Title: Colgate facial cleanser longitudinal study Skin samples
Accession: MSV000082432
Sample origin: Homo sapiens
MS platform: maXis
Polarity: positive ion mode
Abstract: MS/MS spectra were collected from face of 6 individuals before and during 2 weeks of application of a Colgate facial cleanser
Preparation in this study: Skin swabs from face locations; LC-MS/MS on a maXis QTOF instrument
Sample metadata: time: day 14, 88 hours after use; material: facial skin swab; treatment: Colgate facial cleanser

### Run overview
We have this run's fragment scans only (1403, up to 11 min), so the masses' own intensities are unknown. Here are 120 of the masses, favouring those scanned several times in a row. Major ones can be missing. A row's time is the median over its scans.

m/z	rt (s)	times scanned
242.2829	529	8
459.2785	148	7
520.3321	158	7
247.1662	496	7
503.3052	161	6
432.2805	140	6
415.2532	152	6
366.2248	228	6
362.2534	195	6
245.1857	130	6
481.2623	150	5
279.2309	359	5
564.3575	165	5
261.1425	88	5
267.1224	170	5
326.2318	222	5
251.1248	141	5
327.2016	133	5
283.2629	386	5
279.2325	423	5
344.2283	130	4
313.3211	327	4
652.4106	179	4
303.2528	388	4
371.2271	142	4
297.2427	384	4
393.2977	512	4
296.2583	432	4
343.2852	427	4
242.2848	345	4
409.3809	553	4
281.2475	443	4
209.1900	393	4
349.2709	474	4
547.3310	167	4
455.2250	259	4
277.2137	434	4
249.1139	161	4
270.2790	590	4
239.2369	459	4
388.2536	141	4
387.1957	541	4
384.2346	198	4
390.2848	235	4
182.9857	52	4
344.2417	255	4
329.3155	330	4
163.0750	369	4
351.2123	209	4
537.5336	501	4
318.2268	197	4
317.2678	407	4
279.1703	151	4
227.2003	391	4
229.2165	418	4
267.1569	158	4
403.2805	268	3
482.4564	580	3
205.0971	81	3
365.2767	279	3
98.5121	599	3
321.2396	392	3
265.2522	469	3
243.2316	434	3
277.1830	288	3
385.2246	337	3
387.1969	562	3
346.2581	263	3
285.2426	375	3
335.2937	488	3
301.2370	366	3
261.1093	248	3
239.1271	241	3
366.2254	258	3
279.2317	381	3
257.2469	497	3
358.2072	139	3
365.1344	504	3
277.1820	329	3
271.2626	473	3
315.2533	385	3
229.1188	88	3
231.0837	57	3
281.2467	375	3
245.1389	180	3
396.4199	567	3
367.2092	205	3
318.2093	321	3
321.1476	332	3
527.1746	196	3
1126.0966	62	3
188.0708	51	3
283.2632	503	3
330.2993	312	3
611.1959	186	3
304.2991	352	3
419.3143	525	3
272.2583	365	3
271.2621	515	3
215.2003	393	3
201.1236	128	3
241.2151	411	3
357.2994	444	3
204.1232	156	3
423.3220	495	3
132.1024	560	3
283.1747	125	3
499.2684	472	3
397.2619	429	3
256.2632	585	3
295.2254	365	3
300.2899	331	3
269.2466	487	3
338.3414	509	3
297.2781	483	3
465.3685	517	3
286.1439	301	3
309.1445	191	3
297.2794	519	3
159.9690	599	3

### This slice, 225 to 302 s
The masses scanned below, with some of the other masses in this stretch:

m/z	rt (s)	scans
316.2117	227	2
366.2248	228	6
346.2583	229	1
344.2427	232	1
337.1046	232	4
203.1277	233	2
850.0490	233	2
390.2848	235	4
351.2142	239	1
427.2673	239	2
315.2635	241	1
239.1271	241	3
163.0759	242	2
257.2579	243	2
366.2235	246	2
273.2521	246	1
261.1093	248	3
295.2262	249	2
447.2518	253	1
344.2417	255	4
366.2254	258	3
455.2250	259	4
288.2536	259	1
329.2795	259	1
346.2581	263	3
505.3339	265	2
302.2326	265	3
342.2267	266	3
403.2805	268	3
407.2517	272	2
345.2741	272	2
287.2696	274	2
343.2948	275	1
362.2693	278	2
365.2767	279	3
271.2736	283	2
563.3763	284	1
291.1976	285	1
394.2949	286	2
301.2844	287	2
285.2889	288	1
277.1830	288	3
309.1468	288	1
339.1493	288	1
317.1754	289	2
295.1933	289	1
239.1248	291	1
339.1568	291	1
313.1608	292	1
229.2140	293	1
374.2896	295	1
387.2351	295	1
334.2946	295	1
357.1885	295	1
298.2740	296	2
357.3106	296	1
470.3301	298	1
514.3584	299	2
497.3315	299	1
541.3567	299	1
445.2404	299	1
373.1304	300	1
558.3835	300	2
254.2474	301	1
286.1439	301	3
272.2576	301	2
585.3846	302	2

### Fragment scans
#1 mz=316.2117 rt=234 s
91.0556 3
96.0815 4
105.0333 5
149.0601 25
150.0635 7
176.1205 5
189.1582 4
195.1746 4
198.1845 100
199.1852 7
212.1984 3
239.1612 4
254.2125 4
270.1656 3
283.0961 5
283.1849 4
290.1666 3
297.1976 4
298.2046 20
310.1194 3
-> [M+H]+ of C16H29NO5; best candidate, uncertain: butoctamide semisuccinate, CCCCC(CC)CNC(=O)CC(C)OC(=O)CCC(=O)O.
Structure candidates for C16H29NO5 [M+H]+, most likely first: butoctamide semisuccinate, CCCCC(CC)CNC(=O)CC(C)OC(=O)CCC(=O)O: 61%; none of these: 39%
Peak formulas, by exact mass: 198.1845: C12H24NO+; 195.1746: C13H23O+; 149.0601: C9H9O2+; 105.0333: C7H5O+

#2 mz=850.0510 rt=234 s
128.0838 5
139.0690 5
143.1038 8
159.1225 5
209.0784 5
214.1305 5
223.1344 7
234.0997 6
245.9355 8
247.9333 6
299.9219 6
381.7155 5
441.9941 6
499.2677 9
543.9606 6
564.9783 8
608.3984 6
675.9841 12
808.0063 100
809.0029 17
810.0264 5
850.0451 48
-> Neutral losses: C3H6 to 808.0063. Fragments with one fitting formula: 159.1225 C6H15N4O+. No formula scored well. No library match.

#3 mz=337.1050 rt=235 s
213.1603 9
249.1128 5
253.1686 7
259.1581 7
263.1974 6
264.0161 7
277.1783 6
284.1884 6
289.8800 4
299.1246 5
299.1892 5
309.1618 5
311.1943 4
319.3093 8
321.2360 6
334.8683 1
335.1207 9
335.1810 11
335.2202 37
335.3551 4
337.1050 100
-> Ion formula probably C18H18NaO5+. Another ion of the same compound would help confirm this.

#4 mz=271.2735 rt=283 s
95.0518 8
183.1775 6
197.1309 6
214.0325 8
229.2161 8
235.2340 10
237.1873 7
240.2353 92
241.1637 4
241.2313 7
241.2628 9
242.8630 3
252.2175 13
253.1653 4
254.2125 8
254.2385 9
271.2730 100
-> Ion formula probably C16H35N2O+. A better scan would help confirm this. Much of the strong signal is not assigned to this ion.

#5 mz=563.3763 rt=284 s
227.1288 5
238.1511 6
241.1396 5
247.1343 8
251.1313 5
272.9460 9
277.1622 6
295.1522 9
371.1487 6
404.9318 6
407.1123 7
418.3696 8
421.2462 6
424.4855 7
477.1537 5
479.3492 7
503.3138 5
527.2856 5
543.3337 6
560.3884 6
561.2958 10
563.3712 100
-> The ion is C27H56NaO10+. Another ion of the same compound would help confirm this.

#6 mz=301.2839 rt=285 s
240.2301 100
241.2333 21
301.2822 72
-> [M+H]+ of C17H36N2O2; probably lauramidopropyl dimethylamine oxide, CCCCCCCCCCCC(=O)NCCC[N+](C)(C)[O-] or a near isomer. Likely class: Fatty Acyls.
Peak formulas, by exact mass: 301.2822: C17H37N2O2+ precursor; 240.2301: C15H30NO+ (loss of C2H7NO)

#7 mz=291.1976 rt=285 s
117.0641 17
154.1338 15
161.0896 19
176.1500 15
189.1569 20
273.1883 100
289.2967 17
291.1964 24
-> The ion is C18H27O3+. A better scan would help confirm this.

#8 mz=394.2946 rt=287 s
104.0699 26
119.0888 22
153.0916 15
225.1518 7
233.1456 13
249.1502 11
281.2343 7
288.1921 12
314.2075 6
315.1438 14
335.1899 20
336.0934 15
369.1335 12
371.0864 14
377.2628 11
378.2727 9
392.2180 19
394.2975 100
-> Ion formula probably C23H40NO4+. A better scan would help confirm this.

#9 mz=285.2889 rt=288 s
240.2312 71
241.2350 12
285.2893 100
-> Ion C17H37N2O+, likely [M+H]+ of C17H36N2O; structure open.
Peak formulas, by exact mass: 285.2893: C17H37N2O+ precursor; 240.2312: C15H30NO+ (loss of C2H7N)

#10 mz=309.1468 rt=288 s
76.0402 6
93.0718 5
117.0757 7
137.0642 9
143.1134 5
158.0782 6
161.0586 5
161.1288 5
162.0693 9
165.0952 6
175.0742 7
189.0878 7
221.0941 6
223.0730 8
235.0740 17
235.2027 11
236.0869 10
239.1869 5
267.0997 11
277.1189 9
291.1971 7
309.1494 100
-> Ion formula probably C20H21O3+. A better scan would help confirm this.

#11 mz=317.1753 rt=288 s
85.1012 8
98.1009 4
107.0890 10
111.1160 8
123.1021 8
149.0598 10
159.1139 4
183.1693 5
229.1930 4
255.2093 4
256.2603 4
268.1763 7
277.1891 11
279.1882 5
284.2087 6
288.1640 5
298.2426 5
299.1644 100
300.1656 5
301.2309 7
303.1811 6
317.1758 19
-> The ion is C19H25O4+. A better scan would help confirm this.
Structure candidates for C19H24O4 [M+H]+, most likely first: C=C(C)C1CC(C)=CC1c1c(O)cc(CCC)c(C(=O)O)c1O: 22%; COC(=O)c1ccc(C2OC(C)(C)C3CC(=O)C(C)C2C3)cc1: 3%; none of these: 75%
Peak formulas, by exact mass: 317.1758: C19H25O4+ precursor; 299.1644: C19H23O3+ (loss of H2O); 149.0598: C9H9O2+; 111.1160: C8H15+; 85.1012: C6H13+

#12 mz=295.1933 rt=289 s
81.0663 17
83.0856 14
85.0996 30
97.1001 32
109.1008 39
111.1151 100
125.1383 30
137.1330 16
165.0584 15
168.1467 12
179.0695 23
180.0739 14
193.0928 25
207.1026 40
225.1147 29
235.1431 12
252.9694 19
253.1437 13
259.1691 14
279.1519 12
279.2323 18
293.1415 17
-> Ion formula probably C14H31O4S+. A better scan would help confirm this. Much of the strong signal is not assigned to this ion.

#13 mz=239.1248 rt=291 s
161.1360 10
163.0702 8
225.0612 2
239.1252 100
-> Ion formula probably C11H20NaO4+. A better scan would help confirm this.

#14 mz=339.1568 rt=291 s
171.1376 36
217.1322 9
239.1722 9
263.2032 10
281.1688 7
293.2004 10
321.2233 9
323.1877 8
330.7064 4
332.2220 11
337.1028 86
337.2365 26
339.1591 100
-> Ion formula probably C19H24NaO4+. Another ion of the same compound would help confirm this.

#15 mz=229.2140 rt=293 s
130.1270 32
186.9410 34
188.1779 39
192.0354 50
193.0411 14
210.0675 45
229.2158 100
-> Ion formula probably C14H29O2+. A better scan would help confirm this.

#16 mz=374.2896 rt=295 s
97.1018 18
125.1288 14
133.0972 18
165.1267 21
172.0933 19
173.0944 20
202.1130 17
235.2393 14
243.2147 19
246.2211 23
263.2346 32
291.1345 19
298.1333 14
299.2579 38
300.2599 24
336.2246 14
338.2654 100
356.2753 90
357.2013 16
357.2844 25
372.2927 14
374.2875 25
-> Ion formula probably C20H40NO5+.

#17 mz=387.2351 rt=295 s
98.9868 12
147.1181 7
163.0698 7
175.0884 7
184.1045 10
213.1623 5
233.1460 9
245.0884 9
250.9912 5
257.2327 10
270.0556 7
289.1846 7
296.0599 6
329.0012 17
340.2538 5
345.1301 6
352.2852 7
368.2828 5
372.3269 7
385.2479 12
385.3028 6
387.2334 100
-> The ion is C18H36NaO7+. Another ion of the same compound would help confirm this.

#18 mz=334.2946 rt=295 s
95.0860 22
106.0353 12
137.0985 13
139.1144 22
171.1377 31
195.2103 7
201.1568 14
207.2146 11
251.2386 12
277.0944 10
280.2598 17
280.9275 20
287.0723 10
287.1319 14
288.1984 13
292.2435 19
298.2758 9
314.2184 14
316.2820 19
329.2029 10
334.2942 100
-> Ion formula probably C18H40NO4+.

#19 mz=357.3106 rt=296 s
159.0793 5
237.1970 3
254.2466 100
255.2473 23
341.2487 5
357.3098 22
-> The ion is C20H41N2O3+. A better scan would help confirm this.
Structure candidates for C20H40N2O3 [M+H]+, most likely first: carboxymethyl-dimethyl-[3-(tridecanoylamino)propyl]azanium, CCCCCCCCCCCCC(=O)NCCC[N+](C)(C)CC(=O)[O-]: 14%; CCCCCCCCCCCCCC(=O)NCC[N+](C)(C)CC(=O)[O-] (in silico): 4%; none of these: 82%
Peak formulas, by exact mass: 357.3098: C20H41N2O3+ precursor; 254.2466: C16H32NO+; 159.0793: C11H11O+

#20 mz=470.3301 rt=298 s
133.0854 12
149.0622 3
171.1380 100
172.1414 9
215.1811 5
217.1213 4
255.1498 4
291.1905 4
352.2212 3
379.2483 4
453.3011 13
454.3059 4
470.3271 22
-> Ion formula probably C22H48NO9+. Another ion of the same compound would help confirm this.
Peak formulas, by exact mass: 470.3271: C22H48NO9+ precursor; 171.1380: C10H19O2+; 133.0854: C6H13O3+

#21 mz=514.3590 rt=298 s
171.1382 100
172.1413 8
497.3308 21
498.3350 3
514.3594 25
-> [M+NH4]+ of C24H48O10; a weak lead is CCCCCCCC(=O)OCCOCCOCCOCCOCCOCCOCCOCCO or something close to it. Likely class: Fatty Acyls.
Structure candidates for C24H48O10 [M+NH4]+, most likely first: CCCCCCCC(=O)OCCOCCOCCOCCOCCOCCOCCOCCO: 42%; CCCCC(CC)C(=O)OCCOCCOCCOCCOCCOCCOCCOCCO: 23%; none of these: 35%
Peak formulas, by exact mass: 514.3594: C24H52NO10+ precursor; 497.3308: C24H49O10+ (loss of NH3); 171.1382: C10H19O2+

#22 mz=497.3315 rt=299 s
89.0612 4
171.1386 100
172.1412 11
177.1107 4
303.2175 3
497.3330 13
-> Appears at about the same time as scan 21, and the two masses fit one molecule, C24H48O10, as [M+NH4]+ there and [M+H]+ here. So this ion is probably C24H49O10+.
Structure candidates for C24H48O10 [M+H]+, most likely first: CCCCCCCC(=O)OCCOCCOCCOCCOCCOCCOCCOCCO: 45%; CCCCC(CC)C(=O)OCCOCCOCCOCCOCCOCCOCCOCCO: 8%; none of these: 47%
Peak formulas, by exact mass: 497.3330: C24H49O10+ precursor; 177.1107: C8H17O4+; 171.1386: C10H19O2+

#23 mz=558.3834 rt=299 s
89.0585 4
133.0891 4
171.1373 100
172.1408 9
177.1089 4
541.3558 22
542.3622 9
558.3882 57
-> [M+NH4]+ of C26H52O11, probably CCCCCCCC(=O)OCCOCCOCCOCCOCCOCCOCCOCCOCCO. Likely class: Fatty Acyls.
Structure candidates for C26H52O11 [M+NH4]+, most likely first: CCCCCCCC(=O)OCCOCCOCCOCCOCCOCCOCCOCCOCCO: 72%; CCCCC(CC)C(=O)OCCOCCOCCOCCOCCOCCOCCOCCOCCO: 5%; none of these: 23%
Peak formulas, by exact mass: 558.3882: C26H56NO11+ precursor; 541.3558: C26H53O11+ (loss of NH3); 171.1373: C10H19O2+

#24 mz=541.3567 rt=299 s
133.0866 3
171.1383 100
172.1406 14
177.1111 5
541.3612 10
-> Comes out with scan 23, and the two masses fit one molecule, C26H52O11, as [M+NH4]+ there and [M+H]+ here. [M+H]+ of C26H52O11; best candidate, uncertain: CCCCCCCC(=O)OCCOCCOCCOCCOCCOCCOCCOCCOCCO. Likely class: Fatty Acyls.
Structure candidates for C26H52O11 [M+H]+, most likely first: CCCCCCCC(=O)OCCOCCOCCOCCOCCOCCOCCOCCOCCO: 52%; CCCCC(CC)C(=O)OCCOCCOCCOCCOCCOCCOCCOCCOCCO: 14%; none of these: 34%
Peak formulas, by exact mass: 541.3612: C26H53O11+ precursor; 177.1111: C8H17O4+; 171.1383: C10H19O2+

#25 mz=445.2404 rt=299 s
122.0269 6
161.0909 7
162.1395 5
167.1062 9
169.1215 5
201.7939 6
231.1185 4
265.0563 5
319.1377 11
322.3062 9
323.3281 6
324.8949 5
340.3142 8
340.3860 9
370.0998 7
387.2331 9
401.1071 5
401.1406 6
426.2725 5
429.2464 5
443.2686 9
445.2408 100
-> The ion is C20H38NaO9+. A better scan would help confirm this.

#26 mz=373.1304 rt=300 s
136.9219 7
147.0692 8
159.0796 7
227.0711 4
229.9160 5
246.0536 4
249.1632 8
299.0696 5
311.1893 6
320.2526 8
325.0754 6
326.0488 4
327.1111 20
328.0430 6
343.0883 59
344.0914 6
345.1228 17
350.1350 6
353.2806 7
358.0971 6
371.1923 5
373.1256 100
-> The ion is C20H21O7+. A better scan would help confirm this.

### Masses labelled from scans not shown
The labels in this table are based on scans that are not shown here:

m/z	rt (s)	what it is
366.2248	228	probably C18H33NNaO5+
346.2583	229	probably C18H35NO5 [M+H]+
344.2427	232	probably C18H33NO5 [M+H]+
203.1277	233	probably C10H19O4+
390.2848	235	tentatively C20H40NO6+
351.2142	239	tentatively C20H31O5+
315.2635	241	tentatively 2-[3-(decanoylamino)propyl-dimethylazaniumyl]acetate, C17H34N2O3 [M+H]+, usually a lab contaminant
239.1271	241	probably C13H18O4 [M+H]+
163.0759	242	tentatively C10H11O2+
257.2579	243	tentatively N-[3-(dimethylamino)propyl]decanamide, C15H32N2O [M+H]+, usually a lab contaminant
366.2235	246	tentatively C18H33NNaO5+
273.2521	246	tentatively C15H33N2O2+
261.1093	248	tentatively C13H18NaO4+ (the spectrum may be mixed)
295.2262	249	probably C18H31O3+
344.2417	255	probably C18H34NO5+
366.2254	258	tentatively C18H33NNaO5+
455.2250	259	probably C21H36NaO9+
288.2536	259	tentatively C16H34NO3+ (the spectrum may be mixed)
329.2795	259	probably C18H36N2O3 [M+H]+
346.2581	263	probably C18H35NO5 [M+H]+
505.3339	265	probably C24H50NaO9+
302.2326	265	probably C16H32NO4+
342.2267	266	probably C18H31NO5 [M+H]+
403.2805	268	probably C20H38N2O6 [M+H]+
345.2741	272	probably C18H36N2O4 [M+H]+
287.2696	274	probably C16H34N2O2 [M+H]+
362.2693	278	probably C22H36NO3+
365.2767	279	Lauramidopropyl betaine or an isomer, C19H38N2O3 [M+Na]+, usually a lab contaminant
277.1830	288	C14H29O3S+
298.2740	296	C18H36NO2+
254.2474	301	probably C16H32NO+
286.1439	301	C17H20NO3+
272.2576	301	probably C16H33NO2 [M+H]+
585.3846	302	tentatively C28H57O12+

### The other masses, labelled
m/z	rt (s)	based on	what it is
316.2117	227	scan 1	tentatively butoctamide semisuccinate, C16H29NO5 [M+H]+
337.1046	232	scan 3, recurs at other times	tentatively C18H18NaO5+ (perhaps background, or a peak's tail)
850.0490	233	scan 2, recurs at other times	unassigned (perhaps background, or a peak's tail)
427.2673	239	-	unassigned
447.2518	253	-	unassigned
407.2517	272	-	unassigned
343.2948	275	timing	probably [M+H]+ of the molecule that gives 365.2767 (Lauramidopropyl betaine or an isomer), usually a lab contaminant
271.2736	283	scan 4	tentatively C16H35N2O+ (the spectrum may be mixed)
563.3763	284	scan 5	probably C27H56NaO10+
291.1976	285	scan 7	probably C18H27O3+
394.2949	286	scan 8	tentatively C23H40NO4+
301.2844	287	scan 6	likely lauramidopropyl dimethylamine oxide or an isomer, C17H36N2O2 [M+H]+, usually a lab contaminant
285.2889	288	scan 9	probably C17H36N2O [M+H]+
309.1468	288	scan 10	tentatively C20H21O3+
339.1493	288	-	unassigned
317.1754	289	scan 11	probably C19H25O4+
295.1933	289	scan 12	tentatively C14H31O4S+ (the spectrum may be mixed)
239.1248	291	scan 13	tentatively C11H20NaO4+
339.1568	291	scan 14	tentatively C19H24NaO4+
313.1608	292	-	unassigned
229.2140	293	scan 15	tentatively C14H29O2+
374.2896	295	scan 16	tentatively C20H40NO5+
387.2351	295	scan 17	probably C18H36NaO7+
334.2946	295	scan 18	tentatively C18H40NO4+
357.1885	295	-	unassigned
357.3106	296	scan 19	probably C20H41N2O3+
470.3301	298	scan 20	tentatively C22H48NO9+, in a PEG-type series, so probably a contaminant
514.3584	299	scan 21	tentatively CCCCCCCC(=O)OCCOCCOCCOCCOCCOCCOCCOCCO or an isomer, C24H48O10 [M+NH4]+, usually a lab contaminant
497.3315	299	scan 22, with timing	probably [M+H]+ of the molecule that gives 514.3584 (tentatively CCCCCCCC(=O)OCCOCCOCCOCCOCCOCCOCCOCCO or an isomer), usually a lab contaminant
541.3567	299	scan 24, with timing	probably [M+H]+ of the molecule that gives 558.3835 (likely CCCCCCCC(=O)OCCOCCOCCOCCOCCOCCOCCOCCOCCO), usually a lab contaminant
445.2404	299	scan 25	probably C20H38NaO9+
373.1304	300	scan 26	probably C20H21O7+
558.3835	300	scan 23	likely CCCCCCCC(=O)OCCOCCOCCOCCOCCOCCOCCOCCOCCO, C26H52O11 [M+NH4]+, usually a lab contaminant

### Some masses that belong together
- At 279 s, 2 masses probably come from one molecule, Lauramidopropyl betaine or an isomer (C19H38N2O3), usually a lab contaminant: 365.2767 [M+Na]+ and 343.2948 [M+H]+.
- At 299 s, 2 masses probably come from one molecule, tentatively CCCCCCCC(=O)OCCOCCOCCOCCOCCOCCOCCOCCO or an isomer (C24H48O10), usually a lab contaminant: 514.3584 [M+NH4]+ and 497.3315 [M+H]+.
- At 300 s, 2 masses probably come from one molecule, likely CCCCCCCC(=O)OCCOCCOCCOCCOCCOCCOCCOCCOCCO (C26H52O11), usually a lab contaminant: 558.3835 [M+NH4]+ and 541.3567 [M+H]+.